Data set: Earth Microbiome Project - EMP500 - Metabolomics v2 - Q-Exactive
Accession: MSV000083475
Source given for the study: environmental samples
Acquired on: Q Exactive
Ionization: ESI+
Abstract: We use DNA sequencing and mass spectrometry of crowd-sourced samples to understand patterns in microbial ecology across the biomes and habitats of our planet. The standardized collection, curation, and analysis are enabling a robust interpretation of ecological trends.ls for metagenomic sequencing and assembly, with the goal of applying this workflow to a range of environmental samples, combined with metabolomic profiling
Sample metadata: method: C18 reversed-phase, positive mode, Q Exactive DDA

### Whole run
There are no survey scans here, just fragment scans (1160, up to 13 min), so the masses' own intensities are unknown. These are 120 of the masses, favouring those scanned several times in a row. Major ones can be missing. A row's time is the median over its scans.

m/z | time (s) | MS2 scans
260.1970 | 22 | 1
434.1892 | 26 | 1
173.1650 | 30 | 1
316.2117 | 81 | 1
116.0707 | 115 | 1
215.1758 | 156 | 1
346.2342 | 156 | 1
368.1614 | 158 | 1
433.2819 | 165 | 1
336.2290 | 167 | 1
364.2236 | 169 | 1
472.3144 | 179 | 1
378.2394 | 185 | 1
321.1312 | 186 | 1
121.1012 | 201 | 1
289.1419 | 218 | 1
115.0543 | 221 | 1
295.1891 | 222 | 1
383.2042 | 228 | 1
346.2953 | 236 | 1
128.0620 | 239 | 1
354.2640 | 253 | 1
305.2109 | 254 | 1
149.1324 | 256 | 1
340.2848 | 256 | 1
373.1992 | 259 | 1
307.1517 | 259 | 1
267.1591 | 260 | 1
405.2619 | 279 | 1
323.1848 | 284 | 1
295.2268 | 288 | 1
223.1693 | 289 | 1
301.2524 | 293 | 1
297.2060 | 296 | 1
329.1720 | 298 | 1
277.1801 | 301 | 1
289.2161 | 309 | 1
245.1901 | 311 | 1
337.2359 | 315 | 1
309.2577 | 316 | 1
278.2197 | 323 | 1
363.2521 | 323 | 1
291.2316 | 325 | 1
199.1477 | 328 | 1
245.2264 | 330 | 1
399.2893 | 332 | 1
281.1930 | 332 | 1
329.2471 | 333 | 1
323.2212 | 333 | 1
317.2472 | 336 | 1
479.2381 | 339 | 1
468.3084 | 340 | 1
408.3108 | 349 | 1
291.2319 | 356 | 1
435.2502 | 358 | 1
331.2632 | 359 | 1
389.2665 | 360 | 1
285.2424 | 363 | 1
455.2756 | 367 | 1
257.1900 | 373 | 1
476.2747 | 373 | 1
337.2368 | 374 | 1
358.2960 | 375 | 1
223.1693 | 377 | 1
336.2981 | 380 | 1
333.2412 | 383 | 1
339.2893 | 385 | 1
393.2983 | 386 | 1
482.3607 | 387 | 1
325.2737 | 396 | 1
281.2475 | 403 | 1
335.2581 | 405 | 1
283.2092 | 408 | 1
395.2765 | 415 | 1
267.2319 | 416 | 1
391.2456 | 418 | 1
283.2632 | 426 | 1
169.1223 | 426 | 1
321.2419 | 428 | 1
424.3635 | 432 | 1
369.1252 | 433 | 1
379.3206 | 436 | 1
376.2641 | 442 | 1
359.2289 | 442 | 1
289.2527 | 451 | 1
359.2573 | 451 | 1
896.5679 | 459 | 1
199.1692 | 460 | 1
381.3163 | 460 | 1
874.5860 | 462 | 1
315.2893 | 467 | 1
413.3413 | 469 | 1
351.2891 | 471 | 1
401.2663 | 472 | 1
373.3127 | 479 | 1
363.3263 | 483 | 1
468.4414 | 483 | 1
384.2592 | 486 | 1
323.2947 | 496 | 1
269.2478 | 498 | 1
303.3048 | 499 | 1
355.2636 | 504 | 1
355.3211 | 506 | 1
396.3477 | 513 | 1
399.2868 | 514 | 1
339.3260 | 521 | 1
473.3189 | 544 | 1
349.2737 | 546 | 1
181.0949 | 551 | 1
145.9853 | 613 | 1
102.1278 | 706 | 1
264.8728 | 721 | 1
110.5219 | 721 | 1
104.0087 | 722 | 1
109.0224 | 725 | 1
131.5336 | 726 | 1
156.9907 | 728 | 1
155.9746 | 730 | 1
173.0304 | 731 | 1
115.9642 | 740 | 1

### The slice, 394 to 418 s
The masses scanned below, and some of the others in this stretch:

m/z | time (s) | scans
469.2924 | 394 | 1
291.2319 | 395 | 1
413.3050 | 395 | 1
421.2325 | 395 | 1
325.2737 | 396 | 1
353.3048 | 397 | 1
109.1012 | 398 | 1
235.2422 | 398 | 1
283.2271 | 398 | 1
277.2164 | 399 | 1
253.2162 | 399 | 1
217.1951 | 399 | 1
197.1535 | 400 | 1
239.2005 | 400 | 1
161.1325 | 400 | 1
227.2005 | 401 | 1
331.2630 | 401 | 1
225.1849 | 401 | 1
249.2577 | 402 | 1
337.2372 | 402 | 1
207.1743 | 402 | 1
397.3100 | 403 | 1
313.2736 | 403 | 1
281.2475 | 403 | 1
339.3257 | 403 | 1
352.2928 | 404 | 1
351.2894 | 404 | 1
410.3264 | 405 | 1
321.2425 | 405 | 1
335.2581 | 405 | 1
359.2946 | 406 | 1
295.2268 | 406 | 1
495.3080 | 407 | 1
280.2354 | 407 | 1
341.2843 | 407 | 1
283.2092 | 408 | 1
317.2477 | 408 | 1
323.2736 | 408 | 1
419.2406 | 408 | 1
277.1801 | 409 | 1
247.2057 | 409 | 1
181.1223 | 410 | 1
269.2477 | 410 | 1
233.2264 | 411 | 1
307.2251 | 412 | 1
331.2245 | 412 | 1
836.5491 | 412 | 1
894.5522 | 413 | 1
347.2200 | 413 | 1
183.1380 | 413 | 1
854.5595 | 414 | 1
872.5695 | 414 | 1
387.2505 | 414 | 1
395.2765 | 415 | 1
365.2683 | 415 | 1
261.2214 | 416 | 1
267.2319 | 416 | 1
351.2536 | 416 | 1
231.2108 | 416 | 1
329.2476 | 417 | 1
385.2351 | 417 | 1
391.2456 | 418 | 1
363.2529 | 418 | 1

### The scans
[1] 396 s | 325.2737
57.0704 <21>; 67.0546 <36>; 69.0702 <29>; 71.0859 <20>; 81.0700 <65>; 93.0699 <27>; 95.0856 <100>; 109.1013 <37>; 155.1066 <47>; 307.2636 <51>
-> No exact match. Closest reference: FA 20:3;O2 ([M+H]+ 339.2530), shifted by -13.9793 (+H2 -O). Formula C20H36O3, [M+H]+. Suggests a carbonyl reduced to CH2. The formula is firmer than the structure.
Peak formulas, by exact mass: 57.0704: C4H9+ | 67.0546: C5H7+ | 69.0702: C5H9+ | 71.0859: C5H11+ | 81.0700: C6H9+ | 93.0699: C7H9+ | 95.0856: C7H11+ | 109.1013: C8H13+

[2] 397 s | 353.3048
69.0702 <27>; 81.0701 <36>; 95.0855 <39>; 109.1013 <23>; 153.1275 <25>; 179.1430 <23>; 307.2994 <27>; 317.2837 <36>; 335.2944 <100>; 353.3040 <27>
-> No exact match. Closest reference: FA 22:1 ([M+H]+ 339.3258), shifted by +13.9793 (+O -H2). So [M+H]+ of C22H40O3. Most simply CH2 oxidized to a carbonyl, position undetermined. Treat the relationship as a lead only.
Peak formulas, by exact mass: 69.0702: C5H9+ | 81.0701: C6H9+ | 95.0855: C7H11+ | 109.1013: C8H13+ | 179.1430: C12H19O+ | 317.2837: C22H37O+ (2 H2O lost) | 335.2944: C22H39O2+ (H2O lost) | 353.3040: C22H41O3+ precursor

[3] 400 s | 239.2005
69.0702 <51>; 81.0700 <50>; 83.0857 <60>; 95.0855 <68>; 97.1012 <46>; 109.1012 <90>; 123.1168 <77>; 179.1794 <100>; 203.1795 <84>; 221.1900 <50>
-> The ion is C15H27O2+.
Peak formulas, by exact mass: 69.0702: C5H9+ | 81.0700: C6H9+ | 83.0857: C6H11+ | 95.0855: C7H11+ | 97.1012: C7H13+ | 109.1012: C8H13+ | 179.1794: C13H23+ (C2H4O2 lost) | 203.1795: C15H23+ (2 H2O lost) | 221.1900: C15H25O+ (H2O lost)

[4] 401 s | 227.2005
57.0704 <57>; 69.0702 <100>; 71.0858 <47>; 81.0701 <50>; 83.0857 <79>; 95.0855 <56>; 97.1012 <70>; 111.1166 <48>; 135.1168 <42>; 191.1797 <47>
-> The ion is C14H27O2+.
Peak formulas, by exact mass: 57.0704: C4H9+ | 69.0702: C5H9+ | 71.0858: C5H11+ | 81.0701: C6H9+ | 83.0857: C6H11+ | 95.0855: C7H11+ | 97.1012: C7H13+ | 111.1166: C8H15+ | 191.1797: C14H23+ (2 H2O lost)

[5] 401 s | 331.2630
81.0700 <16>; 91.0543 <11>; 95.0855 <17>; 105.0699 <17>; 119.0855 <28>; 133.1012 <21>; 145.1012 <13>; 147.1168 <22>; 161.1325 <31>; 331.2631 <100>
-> Likely formula C22H34O2 ([M+H]+, ion C22H35O2+).
Peak formulas, by exact mass: 81.0700: C6H9+ | 91.0543: C7H7+ | 95.0855: C7H11+ | 105.0699: C8H9+ | 119.0855: C9H11+ | 161.1325: C12H17+ | 331.2631: C22H35O2+ precursor

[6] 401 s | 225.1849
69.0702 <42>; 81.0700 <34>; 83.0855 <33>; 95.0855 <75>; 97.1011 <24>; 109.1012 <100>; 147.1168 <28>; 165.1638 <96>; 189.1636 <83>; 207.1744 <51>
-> The ion is C14H25O2+.
Peak formulas, by exact mass: 69.0702: C5H9+ | 81.0700: C6H9+ | 83.0855: C6H11+ | 95.0855: C7H11+ | 97.1011: C7H13+ | 109.1012: C8H13+ | 165.1638: C12H21+ (C2H4O2 lost) | 189.1636: C14H21+ (2 H2O lost) | 207.1744: C14H23O+ (H2O lost)

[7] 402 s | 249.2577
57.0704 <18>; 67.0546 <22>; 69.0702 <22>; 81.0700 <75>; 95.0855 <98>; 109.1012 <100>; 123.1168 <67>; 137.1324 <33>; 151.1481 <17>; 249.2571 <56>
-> The ion is C18H33+.
Peak formulas, by exact mass: 57.0704: C4H9+ | 67.0546: C5H7+ | 69.0702: C5H9+ | 81.0700: C6H9+ | 95.0855: C7H11+ | 109.1012: C8H13+ | 137.1324: C10H17+ | 151.1481: C11H19+ (C7H14 lost) | 249.2571: C18H33+ precursor

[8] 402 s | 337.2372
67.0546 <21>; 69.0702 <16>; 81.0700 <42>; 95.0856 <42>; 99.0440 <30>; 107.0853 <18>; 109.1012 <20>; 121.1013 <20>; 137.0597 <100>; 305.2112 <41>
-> The ion is C20H33O4+.
Peak formulas, by exact mass: 67.0546: C5H7+ | 69.0702: C5H9+ | 81.0700: C6H9+ | 95.0856: C7H11+ | 99.0440: C5H7O2+ | 107.0853: C8H11+ | 109.1012: C8H13+ | 137.0597: C8H9O2+ | 305.2112: C19H29O3+ (CH4O lost)

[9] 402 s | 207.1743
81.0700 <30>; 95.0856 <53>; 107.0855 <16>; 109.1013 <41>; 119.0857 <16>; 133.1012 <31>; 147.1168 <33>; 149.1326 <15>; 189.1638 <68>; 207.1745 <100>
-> The ion is C14H23O+.
Peak formulas, by exact mass: 81.0700: C6H9+ | 95.0856: C7H11+ | 107.0855: C8H11+ | 109.1013: C8H13+ (C6H10O lost) | 119.0857: C9H11+ (C5H12O lost) | 189.1638: C14H21+ (H2O lost) | 207.1745: C14H23O+ precursor

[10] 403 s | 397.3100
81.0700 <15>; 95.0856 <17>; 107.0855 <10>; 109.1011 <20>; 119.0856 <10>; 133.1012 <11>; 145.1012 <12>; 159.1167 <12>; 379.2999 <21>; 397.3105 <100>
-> The ion is C27H41O2+.
Peak formulas, by exact mass: 81.0700: C6H9+ | 95.0856: C7H11+ | 107.0855: C8H11+ | 109.1011: C8H13+ | 119.0856: C9H11+ | 379.2999: C27H39O+ (H2O lost) | 397.3105: C27H41O2+ precursor

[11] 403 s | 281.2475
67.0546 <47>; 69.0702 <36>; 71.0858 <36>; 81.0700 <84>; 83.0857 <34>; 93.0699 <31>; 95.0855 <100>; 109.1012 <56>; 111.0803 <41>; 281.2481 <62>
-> The ion is C18H33O2+.
Peak formulas, by exact mass: 67.0546: C5H7+ | 69.0702: C5H9+ | 71.0858: C5H11+ | 81.0700: C6H9+ | 83.0857: C6H11+ | 93.0699: C7H9+ | 95.0855: C7H11+ | 109.1012: C8H13+ | 111.0803: C7H11O+ | 281.2481: C18H33O2+ precursor

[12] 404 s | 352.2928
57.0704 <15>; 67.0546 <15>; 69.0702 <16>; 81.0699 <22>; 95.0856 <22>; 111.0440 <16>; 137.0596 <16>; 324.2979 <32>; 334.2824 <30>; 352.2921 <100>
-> Tentative composition C22H39O3+. What was isolated is the M+1 isotope of that ion.

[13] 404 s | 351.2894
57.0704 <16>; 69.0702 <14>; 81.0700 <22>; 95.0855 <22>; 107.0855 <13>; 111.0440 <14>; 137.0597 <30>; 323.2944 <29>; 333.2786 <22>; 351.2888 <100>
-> The ion is C22H39O3+.
Peak formulas, by exact mass: 57.0704: C4H9+ | 69.0702: C5H9+ | 81.0700: C6H9+ | 95.0855: C7H11+ | 107.0855: C8H11+ | 111.0440: C6H7O2+ | 137.0597: C8H9O2+ | 323.2944: C21H39O2+ (CO lost) | 333.2786: C22H37O2+ (H2O lost) | 351.2888: C22H39O3+ precursor

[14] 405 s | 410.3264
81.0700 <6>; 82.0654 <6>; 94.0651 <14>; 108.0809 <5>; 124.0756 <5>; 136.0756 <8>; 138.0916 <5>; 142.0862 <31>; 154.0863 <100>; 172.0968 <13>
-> The ion is C24H44NO4+.
Peak formulas, by exact mass: 81.0700: C6H9+ | 82.0654: C5H8N+ | 94.0651: C6H8N+ | 108.0809: C7H10N+ | 124.0756: C7H10NO+ | 136.0756: C8H10NO+ | 138.0916: C8H12NO+ | 142.0862: C7H12NO2+ | 154.0863: C8H12NO2+ | 172.0968: C8H14NO3+

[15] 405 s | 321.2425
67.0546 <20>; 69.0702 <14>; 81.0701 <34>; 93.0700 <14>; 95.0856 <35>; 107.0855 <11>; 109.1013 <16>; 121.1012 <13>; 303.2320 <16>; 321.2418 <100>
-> The ion is C20H33O3+.
Peak formulas, by exact mass: 67.0546: C5H7+ | 69.0702: C5H9+ | 81.0701: C6H9+ | 93.0700: C7H9+ | 95.0856: C7H11+ | 107.0855: C8H11+ | 109.1013: C8H13+ | 303.2320: C20H31O2+ (H2O lost) | 321.2418: C20H33O3+ precursor

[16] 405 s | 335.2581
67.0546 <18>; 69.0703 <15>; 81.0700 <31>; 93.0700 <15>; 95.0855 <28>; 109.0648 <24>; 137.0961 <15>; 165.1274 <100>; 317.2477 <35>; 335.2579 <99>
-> The ion is C21H35O3+.
Peak formulas, by exact mass: 67.0546: C5H7+ | 69.0703: C5H9+ | 81.0700: C6H9+ | 93.0700: C7H9+ | 95.0855: C7H11+ | 109.0648: C7H9O+ | 137.0961: C9H13O+ | 165.1274: C11H17O+ | 317.2477: C21H33O2+ (H2O lost) | 335.2579: C21H35O3+ precursor

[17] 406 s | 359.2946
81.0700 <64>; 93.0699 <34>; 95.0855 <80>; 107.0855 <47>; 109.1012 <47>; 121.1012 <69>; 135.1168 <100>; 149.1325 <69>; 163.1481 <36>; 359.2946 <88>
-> [M+H-H2O]+ of Lithocholic acid (C24H40O3); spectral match. CC(CCC(=O)O)C1CCC2C3CCC4CC(O)CCC4(C)C3CCC12C.
Peak formulas, by exact mass: 81.0700: C6H9+ | 93.0699: C7H9+ | 95.0855: C7H11+ | 107.0855: C8H11+ | 109.1012: C8H13+ | 163.1481: C12H19+ | 359.2946: C24H39O2+ precursor

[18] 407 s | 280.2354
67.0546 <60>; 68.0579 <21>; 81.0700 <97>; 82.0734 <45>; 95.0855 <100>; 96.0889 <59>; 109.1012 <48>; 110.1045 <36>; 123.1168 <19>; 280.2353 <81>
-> The ion is C18H31O2+. Likely class: Fatty Acyls. What was isolated is the M+1 isotope of that ion.

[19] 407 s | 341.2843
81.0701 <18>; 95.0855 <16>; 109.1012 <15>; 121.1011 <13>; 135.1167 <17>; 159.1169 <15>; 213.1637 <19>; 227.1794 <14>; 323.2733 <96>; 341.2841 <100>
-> The ion is C24H37O+.
Peak formulas, by exact mass: 81.0701: C6H9+ | 95.0855: C7H11+ | 109.1012: C8H13+ | 213.1637: C16H21+ | 227.1794: C17H23+ | 323.2733: C24H35+ (H2O lost) | 341.2841: C24H37O+ precursor
Candidates, with the chance of each: CC(CCC=O)C1CCC2C3CCC4CC(O)CCC4(C)C3=CCC12C as [M+H-H2O]+: 0.04 | CC(=O)CCCC1CCC2C3CC=C4CC(O)CCC4(C)C3CCC12C as [M+H-H2O]+: 0.03 | Lithocholic acid, CC(CCC(=O)O)C1CCC2C3CCC4CC(O)CCC4(C)C3CCC12C as [M+H-2H2O]+: 0.03 | not listed: 0.90

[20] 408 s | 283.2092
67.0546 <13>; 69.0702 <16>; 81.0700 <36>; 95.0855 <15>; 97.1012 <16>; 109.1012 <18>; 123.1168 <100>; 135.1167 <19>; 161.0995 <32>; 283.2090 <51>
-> Tentative composition C17H31OS+.
Peak formulas, by exact mass: 67.0546: C5H7+ | 69.0702: C5H9+ | 81.0700: C6H9+ | 95.0855: C7H11+ | 97.1012: C7H13+ | 109.1012: C8H13+ | 161.0995: C8H17OS+ | 283.2090: C17H31OS+ precursor

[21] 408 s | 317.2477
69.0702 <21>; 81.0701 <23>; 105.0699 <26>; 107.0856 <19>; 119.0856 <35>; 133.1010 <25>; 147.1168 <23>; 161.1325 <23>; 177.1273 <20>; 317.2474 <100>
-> The ion is C21H33O2+.
Peak formulas, by exact mass: 69.0702: C5H9+ | 81.0701: C6H9+ | 105.0699: C8H9+ | 107.0856: C8H11+ | 119.0856: C9H11+ | 161.1325: C12H17+ | 177.1273: C12H17O+ | 317.2474: C21H33O2+ precursor

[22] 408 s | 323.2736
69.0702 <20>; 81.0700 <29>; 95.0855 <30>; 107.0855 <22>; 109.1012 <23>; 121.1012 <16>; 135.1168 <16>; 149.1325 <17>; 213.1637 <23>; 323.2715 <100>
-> The ion is C24H35+. This scan alone may not settle the call.
Peak formulas, by exact mass: 69.0702: C5H9+ | 81.0700: C6H9+ | 95.0855: C7H11+ | 107.0855: C8H11+ | 109.1012: C8H13+ | 213.1637: C16H21+ | 323.2715: C24H35+ precursor

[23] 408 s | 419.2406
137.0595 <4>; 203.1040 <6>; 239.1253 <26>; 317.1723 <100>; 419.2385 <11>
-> Likely formula C22H36O6 ([M+Na]+, ion C22H36NaO6+).
Peak formulas, by exact mass: 137.0595: C8H9O2+ | 203.1040: C11H16NaO2+ | 239.1253: C11H20NaO4+ | 317.1723: C17H26NaO4+ | 419.2385: C22H36NaO6+ precursor

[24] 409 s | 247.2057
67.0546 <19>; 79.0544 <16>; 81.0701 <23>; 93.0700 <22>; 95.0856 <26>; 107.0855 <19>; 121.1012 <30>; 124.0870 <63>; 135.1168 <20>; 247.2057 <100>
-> The ion is C17H27O+. Likely class: Fatty Acyls.
Peak formulas, by exact mass: 67.0546: C5H7+ | 79.0544: C6H7+ | 81.0701: C6H9+ | 93.0700: C7H9+ | 95.0856: C7H11+ | 107.0855: C8H11+ | 247.2057: C17H27O+ precursor

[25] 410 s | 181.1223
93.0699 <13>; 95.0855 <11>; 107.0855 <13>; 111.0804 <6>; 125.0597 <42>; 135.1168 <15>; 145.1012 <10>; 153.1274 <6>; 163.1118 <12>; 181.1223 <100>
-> The ion is C11H17O2+.
Peak formulas, by exact mass: 93.0699: C7H9+ (C4H8O2 lost) | 95.0855: C7H11+ (C4H6O2 lost) | 107.0855: C8H11+ (C3H6O2 lost) | 111.0804: C7H11O+ (C4H6O lost) | 125.0597: C7H9O2+ (C4H8 lost) | 153.1274: C10H17O+ (CO lost) | 163.1118: C11H15O+ (H2O lost) | 181.1223: C11H17O2+ precursor

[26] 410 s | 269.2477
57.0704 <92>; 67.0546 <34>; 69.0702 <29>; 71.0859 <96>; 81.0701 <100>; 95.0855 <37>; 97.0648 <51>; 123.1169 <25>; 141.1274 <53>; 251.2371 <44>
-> The ion is C17H33O2+.
Peak formulas, by exact mass: 57.0704: C4H9+ | 67.0546: C5H7+ | 69.0702: C5H9+ | 71.0859: C5H11+ | 81.0701: C6H9+ | 95.0855: C7H11+ | 97.0648: C6H9O+ | 141.1274: C9H17O+ | 251.2371: C17H31O+ (H2O lost)

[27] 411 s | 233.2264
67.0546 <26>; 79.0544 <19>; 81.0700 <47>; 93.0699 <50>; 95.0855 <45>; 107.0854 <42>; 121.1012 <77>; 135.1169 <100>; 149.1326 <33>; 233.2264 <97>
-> The ion is C17H29+.
Peak formulas, by exact mass: 67.0546: C5H7+ | 79.0544: C6H7+ | 81.0700: C6H9+ | 93.0699: C7H9+ | 95.0855: C7H11+ | 107.0854: C8H11+ | 233.2264: C17H29+ precursor

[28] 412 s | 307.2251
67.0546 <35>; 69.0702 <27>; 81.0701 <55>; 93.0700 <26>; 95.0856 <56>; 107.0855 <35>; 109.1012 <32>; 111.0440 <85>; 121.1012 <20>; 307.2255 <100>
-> Tentative composition C17H32NaO3+. May be an in-source fragment.
Peak formulas, by exact mass: 67.0546: C5H7+ | 69.0702: C5H9+ | 81.0701: C6H9+ | 93.0700: C7H9+ | 95.0856: C7H11+ | 107.0855: C8H11+ | 109.1012: C8H13+ | 111.0440: C6H7O2+ | 307.2255: C17H32NaO3+ precursor

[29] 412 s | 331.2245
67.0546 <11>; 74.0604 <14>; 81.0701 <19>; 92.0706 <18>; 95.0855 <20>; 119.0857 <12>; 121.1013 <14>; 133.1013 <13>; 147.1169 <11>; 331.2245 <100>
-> The ion is C19H32NaO3+. Another ion of the same compound would help confirm this.
Peak formulas, by exact mass: 67.0546: C5H7+ | 81.0701: C6H9+ | 95.0855: C7H11+ | 119.0857: C9H11+ | 331.2245: C19H32NaO3+ precursor

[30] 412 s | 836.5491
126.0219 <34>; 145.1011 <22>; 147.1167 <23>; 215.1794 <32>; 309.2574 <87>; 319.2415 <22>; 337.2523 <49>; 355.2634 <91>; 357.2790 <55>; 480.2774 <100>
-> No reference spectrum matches. Formula: undetermined.

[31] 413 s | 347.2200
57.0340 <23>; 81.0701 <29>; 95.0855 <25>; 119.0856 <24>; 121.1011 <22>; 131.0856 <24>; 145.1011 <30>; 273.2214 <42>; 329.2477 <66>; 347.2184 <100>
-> Likely formula C19H32O4 ([M+Na]+, ion C19H32NaO4+). This scan alone may not settle the call.
Peak formulas, by exact mass: 57.0340: C3H5O+ | 81.0701: C6H9+ | 95.0855: C7H11+ | 119.0856: C9H11+ | 273.2214: C19H29O+ | 347.2184: C19H32NaO4+ precursor

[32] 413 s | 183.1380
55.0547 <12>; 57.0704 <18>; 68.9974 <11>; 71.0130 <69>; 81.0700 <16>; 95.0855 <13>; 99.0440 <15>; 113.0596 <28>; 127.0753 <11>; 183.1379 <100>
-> The ion is C11H19O2+.
Peak formulas, by exact mass: 55.0547: C4H7+ | 57.0704: C4H9+ | 68.9974: C3HO2+ | 71.0130: C3H3O2+ | 81.0700: C6H9+ | 95.0855: C7H11+ (C4H8O2 lost) | 99.0440: C5H7O2+ (C6H12 lost) | 113.0596: C6H9O2+ (C5H10 lost) | 127.0753: C7H11O2+ (C4H8 lost) | 183.1379: C11H19O2+ precursor

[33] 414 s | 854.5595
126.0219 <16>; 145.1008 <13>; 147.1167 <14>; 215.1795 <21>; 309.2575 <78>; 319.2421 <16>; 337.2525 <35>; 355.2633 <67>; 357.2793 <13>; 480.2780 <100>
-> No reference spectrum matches. Formula: undetermined.

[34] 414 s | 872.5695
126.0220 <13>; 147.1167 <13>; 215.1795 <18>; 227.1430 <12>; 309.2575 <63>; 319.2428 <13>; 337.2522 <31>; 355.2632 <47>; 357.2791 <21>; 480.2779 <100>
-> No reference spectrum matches. Formula: undetermined.

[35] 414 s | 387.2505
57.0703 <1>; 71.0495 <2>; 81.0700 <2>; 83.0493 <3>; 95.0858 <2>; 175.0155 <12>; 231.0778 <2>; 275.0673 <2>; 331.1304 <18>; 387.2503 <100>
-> The ion is C22H36NaO4+. Another ion of the same compound would help confirm this.

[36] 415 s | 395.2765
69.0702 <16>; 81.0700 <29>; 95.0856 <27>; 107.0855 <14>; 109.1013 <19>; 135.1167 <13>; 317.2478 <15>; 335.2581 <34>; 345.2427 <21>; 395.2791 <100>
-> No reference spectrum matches. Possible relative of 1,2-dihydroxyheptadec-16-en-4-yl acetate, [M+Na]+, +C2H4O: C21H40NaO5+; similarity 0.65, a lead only. Formula: undetermined. Small ions: 109.1013 C8H13+, 107.0855 C8H11+, 95.0856 C7H11+, 81.0700 C6H9+, 69.0702 C5H9+.

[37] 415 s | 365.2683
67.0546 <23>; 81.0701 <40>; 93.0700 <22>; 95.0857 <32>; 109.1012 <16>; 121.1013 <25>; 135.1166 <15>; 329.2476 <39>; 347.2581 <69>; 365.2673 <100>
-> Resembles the [M+H]+ spectrum of FA 20:3 (m/z 307.2632); the precursor differs by +C2H2O2. That gives C22H36O4 ([M+H]+). The formula is firmer than the structure.
Peak formulas, by exact mass: 67.0546: C5H7+ | 81.0701: C6H9+ | 93.0700: C7H9+ | 95.0857: C7H11+ | 109.1012: C8H13+ | 329.2476: C22H33O2+ (2 H2O lost) | 347.2581: C22H35O3+ (H2O lost) | 365.2673: C22H37O4+ precursor

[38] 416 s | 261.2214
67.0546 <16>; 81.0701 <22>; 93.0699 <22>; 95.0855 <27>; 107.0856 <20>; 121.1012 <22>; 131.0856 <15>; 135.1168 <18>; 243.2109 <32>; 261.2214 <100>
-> Tentatively the lipid FA 18:3 (C18H30O2, [M+H-H2O]+).
Peak formulas, by exact mass: 67.0546: C5H7+ | 81.0701: C6H9+ | 93.0699: C7H9+ | 95.0855: C7H11+ | 107.0856: C8H11+ | 243.2109: C18H27+ (H2O lost) | 261.2214: C18H29O+ precursor

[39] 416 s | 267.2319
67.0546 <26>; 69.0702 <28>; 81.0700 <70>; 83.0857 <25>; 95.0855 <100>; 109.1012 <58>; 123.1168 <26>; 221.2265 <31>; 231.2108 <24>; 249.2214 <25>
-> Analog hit: 8-hydroxy-8-(3-octyloxiran-2-yl)octanoic acid | CCCCCCCCC1OC1C(O)CCCCCCC(=O)O | [M+H-2H2O]+ | delta -12.0000 | -C. Ion formula C17H31O2+. Treat the relationship as a lead only.
Peak formulas, by exact mass: 67.0546: C5H7+ | 69.0702: C5H9+ | 81.0700: C6H9+ | 83.0857: C6H11+ | 95.0855: C7H11+ | 109.1012: C8H13+ | 221.2265: C16H29+ (CH2O2 lost) | 231.2108: C17H27+ (2 H2O lost) | 249.2214: C17H29O+ (H2O lost)

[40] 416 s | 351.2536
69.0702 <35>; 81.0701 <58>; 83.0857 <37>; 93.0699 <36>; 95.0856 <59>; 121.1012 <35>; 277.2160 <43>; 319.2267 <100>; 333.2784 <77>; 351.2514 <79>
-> Likely formula C21H34O4 ([M+H]+, ion C21H35O4+).
Peak formulas, by exact mass: 69.0702: C5H9+ | 81.0701: C6H9+ | 83.0857: C6H11+ | 93.0699: C7H9+ | 95.0856: C7H11+ | 277.2160: C18H29O2+ (C3H6O2 lost) | 319.2267: C20H31O3+ (CH4O lost) | 351.2514: C21H35O4+ precursor

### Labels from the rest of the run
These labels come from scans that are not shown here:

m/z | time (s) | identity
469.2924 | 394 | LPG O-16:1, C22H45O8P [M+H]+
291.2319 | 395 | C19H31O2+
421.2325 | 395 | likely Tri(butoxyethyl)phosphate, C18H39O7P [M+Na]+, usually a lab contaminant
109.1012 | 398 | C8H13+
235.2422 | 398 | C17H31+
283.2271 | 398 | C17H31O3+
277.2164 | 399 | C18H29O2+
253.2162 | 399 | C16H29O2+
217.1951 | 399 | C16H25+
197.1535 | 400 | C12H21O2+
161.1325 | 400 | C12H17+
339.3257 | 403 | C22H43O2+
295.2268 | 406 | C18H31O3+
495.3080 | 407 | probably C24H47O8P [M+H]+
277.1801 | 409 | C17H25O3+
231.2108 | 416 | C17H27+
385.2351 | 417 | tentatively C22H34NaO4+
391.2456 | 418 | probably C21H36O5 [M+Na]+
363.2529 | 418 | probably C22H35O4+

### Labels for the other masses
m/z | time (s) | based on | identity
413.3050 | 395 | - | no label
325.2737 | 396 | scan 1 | probably C20H36O3 [M+H]+
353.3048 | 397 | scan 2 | probably C22H40O3 [M+H]+
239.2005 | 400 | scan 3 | C15H27O2+
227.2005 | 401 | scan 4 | C14H27O2+
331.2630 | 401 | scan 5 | probably C22H34O2 [M+H]+
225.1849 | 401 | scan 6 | C14H25O2+
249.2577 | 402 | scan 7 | C18H33+
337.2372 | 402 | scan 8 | C20H33O4+
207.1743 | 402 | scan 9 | C14H23O+
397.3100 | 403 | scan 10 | C27H41O2+
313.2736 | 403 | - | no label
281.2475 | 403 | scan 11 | C18H33O2+
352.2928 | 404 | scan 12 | perhaps an isotope peak of C22H39O3+
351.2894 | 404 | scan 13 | C22H39O3+
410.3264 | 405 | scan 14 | C24H44NO4+
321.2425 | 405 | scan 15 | C20H33O3+
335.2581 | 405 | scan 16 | C21H35O3+
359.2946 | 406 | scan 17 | putatively Lithocholic acid, C24H40O3 [M+H-H2O]+
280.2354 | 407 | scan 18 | perhaps an isotope peak of C18H31O2+
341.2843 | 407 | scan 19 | C24H37O+
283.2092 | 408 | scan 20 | tentatively C17H31OS+
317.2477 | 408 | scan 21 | C21H33O2+
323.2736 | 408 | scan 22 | probably C24H35+
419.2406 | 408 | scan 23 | probably C22H36O6 [M+Na]+
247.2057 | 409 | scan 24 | C17H27O+
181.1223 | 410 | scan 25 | C11H17O2+
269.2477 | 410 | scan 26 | C17H33O2+
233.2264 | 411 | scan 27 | C17H29+
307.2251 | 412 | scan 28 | tentatively C17H32NaO3+
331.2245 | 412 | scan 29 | probably C19H32NaO3+
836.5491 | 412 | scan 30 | no label
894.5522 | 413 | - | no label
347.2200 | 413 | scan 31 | probably C19H32O4 [M+Na]+
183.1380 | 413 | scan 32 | C11H19O2+
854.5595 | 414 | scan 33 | no label
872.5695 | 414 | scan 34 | no label
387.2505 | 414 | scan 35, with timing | probably [M+Na]+ of the molecule that gives 365.2683 (C22H36O4)
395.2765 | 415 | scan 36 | no label
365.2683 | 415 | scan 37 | probably C22H36O4 [M+H]+
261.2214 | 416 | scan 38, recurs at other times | tentatively FA 18:3, C18H30O2 [M+H-H2O]+ (perhaps background, or a peak's tail)
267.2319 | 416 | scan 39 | C17H31O2+
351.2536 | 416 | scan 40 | probably C21H34O4 [M+H]+
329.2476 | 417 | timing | probably [M+H-2H2O]+ of the molecule that gives 365.2683 (C22H36O4)

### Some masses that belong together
- At 415 s, 3 masses probably come from one molecule, C22H36O4: 365.2683 [M+H]+, 387.2505 [M+Na]+ and 329.2476 [M+H-2H2O]+.